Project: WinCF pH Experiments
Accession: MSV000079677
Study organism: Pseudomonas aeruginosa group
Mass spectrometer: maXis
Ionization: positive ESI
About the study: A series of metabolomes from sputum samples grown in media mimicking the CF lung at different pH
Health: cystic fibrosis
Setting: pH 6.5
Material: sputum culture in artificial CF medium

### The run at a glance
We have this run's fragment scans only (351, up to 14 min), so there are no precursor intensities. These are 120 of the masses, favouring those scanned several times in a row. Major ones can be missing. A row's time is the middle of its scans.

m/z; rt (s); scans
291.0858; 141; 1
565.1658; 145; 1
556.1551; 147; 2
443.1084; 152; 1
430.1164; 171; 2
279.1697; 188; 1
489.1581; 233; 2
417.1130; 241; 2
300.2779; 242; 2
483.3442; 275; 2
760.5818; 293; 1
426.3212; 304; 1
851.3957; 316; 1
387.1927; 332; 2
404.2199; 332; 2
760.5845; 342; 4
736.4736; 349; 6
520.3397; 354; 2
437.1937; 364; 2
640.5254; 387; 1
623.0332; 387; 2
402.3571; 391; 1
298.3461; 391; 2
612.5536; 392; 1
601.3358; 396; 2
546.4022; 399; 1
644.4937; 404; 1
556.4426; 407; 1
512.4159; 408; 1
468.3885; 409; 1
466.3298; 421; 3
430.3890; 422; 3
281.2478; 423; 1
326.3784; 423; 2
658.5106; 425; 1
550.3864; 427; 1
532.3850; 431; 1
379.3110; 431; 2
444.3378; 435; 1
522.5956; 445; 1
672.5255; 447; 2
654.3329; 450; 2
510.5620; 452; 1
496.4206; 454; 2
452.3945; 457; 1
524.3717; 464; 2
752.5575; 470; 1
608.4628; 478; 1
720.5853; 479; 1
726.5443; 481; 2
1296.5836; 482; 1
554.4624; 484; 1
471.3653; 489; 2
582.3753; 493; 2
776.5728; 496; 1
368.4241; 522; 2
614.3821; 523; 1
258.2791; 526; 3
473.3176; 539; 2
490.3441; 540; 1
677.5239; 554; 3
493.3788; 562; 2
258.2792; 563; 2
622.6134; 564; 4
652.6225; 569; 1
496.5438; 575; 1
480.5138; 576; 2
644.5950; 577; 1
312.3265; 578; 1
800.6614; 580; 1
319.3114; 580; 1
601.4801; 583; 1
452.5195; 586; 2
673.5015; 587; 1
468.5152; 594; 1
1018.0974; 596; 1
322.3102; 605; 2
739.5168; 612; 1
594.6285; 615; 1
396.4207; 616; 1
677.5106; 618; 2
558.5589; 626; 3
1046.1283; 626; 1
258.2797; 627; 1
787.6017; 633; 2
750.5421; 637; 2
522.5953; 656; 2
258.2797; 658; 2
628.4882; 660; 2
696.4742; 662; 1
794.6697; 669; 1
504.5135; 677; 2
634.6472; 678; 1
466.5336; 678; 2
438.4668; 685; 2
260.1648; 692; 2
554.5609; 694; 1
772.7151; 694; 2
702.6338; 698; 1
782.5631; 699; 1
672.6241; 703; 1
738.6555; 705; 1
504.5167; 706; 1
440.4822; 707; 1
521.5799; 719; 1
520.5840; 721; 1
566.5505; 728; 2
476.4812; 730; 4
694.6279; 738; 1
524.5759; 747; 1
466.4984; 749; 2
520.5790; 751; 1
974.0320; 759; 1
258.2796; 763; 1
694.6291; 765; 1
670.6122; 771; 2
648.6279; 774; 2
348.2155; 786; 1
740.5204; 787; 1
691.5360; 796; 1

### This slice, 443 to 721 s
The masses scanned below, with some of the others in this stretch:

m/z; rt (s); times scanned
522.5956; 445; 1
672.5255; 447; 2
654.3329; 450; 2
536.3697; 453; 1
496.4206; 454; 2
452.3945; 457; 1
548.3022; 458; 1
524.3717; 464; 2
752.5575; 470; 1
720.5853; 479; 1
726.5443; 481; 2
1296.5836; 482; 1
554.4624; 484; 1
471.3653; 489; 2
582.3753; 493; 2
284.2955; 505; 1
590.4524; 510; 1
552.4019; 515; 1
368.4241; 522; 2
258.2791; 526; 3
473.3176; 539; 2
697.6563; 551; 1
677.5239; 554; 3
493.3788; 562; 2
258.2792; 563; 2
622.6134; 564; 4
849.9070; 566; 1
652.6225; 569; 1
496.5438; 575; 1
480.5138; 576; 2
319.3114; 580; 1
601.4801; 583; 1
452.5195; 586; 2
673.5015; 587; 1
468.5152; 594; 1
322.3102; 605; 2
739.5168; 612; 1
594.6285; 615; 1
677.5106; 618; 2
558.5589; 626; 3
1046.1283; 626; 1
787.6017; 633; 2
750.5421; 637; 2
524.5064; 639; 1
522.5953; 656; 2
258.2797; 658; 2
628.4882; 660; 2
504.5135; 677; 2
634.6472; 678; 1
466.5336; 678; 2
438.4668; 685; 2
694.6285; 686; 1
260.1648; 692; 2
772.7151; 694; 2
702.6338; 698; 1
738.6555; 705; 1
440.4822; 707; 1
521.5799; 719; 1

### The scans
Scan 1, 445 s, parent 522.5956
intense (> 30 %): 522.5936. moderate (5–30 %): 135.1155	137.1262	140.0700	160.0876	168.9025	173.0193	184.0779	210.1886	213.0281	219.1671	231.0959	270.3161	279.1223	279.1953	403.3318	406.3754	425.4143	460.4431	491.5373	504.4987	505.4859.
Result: Best ion formula, uncertain: C36H76N+. Much of the strong signal is not assigned to this ion.

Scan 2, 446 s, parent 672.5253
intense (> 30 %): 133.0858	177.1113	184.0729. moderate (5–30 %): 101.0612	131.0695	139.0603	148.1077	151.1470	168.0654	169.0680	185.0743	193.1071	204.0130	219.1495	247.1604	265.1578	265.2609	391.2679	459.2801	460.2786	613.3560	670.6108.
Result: Low-mass fragments fit 148.1077 C5H14N3O2+. No formula scored well. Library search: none.

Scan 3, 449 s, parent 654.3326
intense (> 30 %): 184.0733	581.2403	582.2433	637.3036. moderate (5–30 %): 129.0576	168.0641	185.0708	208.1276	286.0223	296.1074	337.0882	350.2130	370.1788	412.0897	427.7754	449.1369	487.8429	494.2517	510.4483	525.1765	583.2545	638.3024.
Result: Best ion formula, uncertain: C33H54NO8P2+. The call may need more than this one scan.
Peak assignments:
  638.3024 = C32H50NO8P2+ loss of CH4
  637.3036 = C33H51O8P2+ loss of NH3
  583.2545 = C29H45O8P2+ loss of C4H9N
  581.2403 = C29H43O8P2+ loss of C4H11N
  525.1765 = C25H35O8P2+ loss of C8H19N
  370.1788 = C18H29NO5P+
  296.1074 = C21H14NO+
  286.0223 = C7H14NO7P2+
  184.0733 = C5H15NO4P+

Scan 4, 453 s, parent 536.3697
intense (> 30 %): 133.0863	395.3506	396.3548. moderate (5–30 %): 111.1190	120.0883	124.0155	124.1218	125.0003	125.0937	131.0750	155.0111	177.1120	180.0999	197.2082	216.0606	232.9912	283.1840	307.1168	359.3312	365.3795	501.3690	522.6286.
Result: Best ion formula, uncertain: C27H55NO7P+.

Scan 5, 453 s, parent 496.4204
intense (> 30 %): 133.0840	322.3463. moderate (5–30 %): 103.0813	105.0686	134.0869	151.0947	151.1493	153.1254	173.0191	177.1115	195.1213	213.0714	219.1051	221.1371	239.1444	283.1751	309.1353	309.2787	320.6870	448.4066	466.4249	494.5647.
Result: Ion C26H58NO7+, likely [M+NH4]+ of C26H54O7; structure open. Much of the strong signal is not assigned to this ion.

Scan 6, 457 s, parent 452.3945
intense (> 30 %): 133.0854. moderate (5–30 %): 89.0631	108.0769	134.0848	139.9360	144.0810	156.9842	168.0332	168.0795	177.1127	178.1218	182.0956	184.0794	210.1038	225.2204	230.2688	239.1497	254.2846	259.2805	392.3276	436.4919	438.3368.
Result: Best ion formula, uncertain: C24H54NO6+.

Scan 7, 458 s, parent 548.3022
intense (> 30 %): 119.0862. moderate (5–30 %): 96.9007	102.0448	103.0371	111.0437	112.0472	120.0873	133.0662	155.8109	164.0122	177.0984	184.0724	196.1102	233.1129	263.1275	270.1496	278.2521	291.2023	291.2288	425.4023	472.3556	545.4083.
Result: Low-mass fragments fit 119.0862 C9H11+. No formula scored well. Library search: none.

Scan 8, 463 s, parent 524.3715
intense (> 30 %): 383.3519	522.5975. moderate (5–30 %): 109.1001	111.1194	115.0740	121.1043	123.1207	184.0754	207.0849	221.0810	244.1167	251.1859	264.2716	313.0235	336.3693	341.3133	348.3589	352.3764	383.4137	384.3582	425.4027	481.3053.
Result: Composition C26H55NO7P+; not identified further.

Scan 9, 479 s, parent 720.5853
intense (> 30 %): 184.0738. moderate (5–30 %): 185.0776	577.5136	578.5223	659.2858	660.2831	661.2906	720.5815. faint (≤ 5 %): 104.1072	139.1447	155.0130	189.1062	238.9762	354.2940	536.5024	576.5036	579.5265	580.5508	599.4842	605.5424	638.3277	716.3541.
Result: A weak lead: PC O-32:0, C40H82NO7P, [M+H]+. A better scan would help confirm this.
Peak assignments:
  720.5815 = precursor
  184.0738 = C5H15NO4P+

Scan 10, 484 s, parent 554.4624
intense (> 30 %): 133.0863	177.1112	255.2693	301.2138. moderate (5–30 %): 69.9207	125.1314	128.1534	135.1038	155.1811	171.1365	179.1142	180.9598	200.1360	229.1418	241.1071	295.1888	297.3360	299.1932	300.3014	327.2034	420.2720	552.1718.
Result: Best ion formula, uncertain: C29H64NO8+.

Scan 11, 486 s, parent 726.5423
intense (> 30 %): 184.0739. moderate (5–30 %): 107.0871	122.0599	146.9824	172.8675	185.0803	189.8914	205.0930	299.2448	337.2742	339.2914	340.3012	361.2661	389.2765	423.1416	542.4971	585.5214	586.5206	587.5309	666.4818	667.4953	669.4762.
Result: Best ion formula, uncertain: C41H77NO7P+.
Peak assignments:
  669.4762 = C37H68NO7P+•
  667.4953 = C38H70NO6P+•
  666.4818 = C38H69NO6P+ loss of C3H8O
  586.5206 = C38H68NO3+ loss of C3H9O4P
  585.5214 = C39H69O3+ loss of C2H8NO4P
  340.3012 = C24H38N+
  339.2914 = C24H37N+•
  337.2742 = C21H37O3+
  184.0739 = C5H15NO4P+
  122.0599 = C7H8NO+

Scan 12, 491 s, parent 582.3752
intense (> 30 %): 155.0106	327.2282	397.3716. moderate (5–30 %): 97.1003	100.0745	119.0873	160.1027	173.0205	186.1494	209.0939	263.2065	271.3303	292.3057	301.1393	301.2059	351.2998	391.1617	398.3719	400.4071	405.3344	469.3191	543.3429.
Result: Best ion formula, uncertain: C28H57NO9P+.

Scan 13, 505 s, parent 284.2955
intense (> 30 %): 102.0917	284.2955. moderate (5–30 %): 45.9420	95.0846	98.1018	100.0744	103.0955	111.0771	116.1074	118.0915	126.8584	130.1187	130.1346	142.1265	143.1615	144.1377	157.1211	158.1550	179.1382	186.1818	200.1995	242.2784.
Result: Best ion formula, uncertain: C18H38NO+.

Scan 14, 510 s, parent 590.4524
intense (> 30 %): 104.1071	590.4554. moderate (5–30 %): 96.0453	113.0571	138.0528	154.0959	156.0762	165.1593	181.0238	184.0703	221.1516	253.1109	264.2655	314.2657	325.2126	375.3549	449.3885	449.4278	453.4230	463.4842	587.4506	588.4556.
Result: Low-mass fragments fit 156.0762 C6H10N3O2+, 104.1071 C5H14NO+, 96.0453 C5H6NO+. Often a marker: 104.1071 (choline); isomers are possible. No formula scored well. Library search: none.

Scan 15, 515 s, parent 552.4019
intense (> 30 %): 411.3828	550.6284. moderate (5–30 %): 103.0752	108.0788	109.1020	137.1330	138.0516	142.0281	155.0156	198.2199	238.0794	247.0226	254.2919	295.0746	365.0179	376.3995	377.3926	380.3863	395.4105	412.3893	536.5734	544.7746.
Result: Best ion formula, uncertain: C28H59NO7P+.

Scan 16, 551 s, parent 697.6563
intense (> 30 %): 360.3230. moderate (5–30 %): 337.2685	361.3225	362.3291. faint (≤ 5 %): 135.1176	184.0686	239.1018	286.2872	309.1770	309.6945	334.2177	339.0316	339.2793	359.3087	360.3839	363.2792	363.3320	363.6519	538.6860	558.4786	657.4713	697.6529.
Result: Composition C44H86N2NaO2+; not identified further. This ion alone may not settle the call.
Peak assignments:
  697.6529 = precursor
  362.3291 = C23H42N2O+•
  361.3225 = C23H41N2O+
  360.3230 = C22H43NNaO+

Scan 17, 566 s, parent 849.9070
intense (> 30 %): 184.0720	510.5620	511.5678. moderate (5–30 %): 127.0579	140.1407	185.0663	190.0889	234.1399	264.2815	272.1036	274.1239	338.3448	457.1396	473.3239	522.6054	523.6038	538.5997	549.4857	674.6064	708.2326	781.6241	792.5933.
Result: No formula scored well. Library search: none.

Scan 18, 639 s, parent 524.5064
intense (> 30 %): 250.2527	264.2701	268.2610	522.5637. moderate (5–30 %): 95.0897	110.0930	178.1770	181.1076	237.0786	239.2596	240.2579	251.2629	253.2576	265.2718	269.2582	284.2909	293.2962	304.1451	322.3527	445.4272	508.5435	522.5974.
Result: ceramide; Cer 33:1;O2; C33H65NO3; [M+H]+.
Peak assignments:
  445.4272 = C30H55NO+•
  250.2527 = C17H32N+

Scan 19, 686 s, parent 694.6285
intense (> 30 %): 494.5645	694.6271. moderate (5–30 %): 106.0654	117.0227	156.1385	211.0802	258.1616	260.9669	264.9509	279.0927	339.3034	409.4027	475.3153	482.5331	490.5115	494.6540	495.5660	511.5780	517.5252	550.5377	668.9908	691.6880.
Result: Low-mass fragments fit 156.1385 C9H18NO+, 106.0654 C7H8N+. No formula scored well. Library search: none.

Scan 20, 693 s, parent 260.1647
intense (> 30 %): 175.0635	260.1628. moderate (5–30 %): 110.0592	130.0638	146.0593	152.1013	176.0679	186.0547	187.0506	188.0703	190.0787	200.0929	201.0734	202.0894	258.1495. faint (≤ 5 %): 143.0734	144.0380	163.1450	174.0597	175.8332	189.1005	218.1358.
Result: Ion C16H22NO2+, likely [M+H]+ of C16H21NO2; structure open.
Ranked candidates for C16H21NO2 [M+H]+:
  0.18 2-heptyl-3-hydroxy-4(1H)-Quinolone, CCCCCCCc1nc2ccccc2c(O)c1O
  0.82 none of these
Peak assignments:
  260.1628 = precursor
  188.0703 = C11H10NO2+ loss of C5H12
  175.0635 = C10H9NO2+•
  146.0593 = C9H8NO+ loss of C7H14O
  110.0592 = C6H8NO+ loss of C10H14O

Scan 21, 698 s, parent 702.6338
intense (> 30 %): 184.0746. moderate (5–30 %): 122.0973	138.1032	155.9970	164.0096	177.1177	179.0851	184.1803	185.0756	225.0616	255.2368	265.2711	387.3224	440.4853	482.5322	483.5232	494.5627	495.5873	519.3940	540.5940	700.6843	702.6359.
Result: Low-mass fragments fit 122.0973 C8H12N+. No formula scored well. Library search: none.

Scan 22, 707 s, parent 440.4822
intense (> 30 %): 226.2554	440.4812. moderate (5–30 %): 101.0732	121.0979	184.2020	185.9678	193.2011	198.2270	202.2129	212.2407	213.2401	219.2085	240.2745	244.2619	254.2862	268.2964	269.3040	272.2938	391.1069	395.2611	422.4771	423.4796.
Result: Best ion formula, uncertain: C29H62NO+. Much of the strong signal is not assigned to this ion.

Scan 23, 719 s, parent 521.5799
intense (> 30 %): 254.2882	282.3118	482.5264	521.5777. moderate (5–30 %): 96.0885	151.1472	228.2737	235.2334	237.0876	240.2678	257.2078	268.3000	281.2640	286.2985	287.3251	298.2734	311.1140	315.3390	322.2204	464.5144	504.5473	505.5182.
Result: Low-mass fragments fit 151.1472 C11H19+. No formula scored well. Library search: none.

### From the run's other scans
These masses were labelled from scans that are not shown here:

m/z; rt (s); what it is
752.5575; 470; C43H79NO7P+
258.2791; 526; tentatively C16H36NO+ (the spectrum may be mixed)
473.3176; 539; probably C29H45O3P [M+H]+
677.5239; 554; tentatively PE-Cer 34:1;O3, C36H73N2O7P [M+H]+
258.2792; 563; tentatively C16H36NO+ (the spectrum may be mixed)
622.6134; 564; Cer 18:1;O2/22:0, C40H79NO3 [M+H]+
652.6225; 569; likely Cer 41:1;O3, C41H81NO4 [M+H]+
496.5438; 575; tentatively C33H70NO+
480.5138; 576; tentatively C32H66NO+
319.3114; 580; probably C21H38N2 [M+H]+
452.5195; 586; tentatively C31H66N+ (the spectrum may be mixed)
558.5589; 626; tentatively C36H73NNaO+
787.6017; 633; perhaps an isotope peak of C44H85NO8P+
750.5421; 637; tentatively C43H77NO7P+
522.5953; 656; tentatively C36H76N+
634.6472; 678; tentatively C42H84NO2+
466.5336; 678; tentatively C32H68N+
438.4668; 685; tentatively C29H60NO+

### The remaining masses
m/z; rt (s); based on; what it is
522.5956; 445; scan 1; tentatively C36H76N+ (the spectrum may be mixed)
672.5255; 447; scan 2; unknown
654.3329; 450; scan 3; tentatively C33H54NO8P2+
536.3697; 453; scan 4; tentatively C27H55NO7P+
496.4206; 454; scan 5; probably C26H54O7 [M+NH4]+ (the spectrum may be mixed)
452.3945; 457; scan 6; tentatively C24H54NO6+
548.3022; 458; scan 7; unknown
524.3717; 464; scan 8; probably C26H55NO7P+
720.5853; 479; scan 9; tentatively PC O-32:0, C40H82NO7P [M+H]+
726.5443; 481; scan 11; tentatively C41H77NO7P+
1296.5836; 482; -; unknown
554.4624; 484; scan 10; tentatively C29H64NO8+
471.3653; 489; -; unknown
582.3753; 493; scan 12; tentatively C28H57NO9P+
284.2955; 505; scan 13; tentatively C18H38NO+
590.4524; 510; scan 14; unknown
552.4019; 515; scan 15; tentatively C28H59NO7P+
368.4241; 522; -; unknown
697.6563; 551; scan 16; probably C44H86N2NaO2+
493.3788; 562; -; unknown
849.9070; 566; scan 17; unknown
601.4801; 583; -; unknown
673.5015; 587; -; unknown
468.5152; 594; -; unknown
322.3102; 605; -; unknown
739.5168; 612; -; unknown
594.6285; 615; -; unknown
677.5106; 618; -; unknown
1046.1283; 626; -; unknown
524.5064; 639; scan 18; Cer 33:1;O2, C33H65NO3 [M+H]+
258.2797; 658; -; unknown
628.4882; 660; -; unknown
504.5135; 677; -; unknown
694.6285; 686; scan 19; unknown
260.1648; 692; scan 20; probably C16H21NO2 [M+H]+
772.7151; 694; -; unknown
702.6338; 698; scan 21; unknown
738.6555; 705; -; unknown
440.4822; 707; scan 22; tentatively C29H62NO+ (the spectrum may be mixed)
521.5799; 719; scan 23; unknown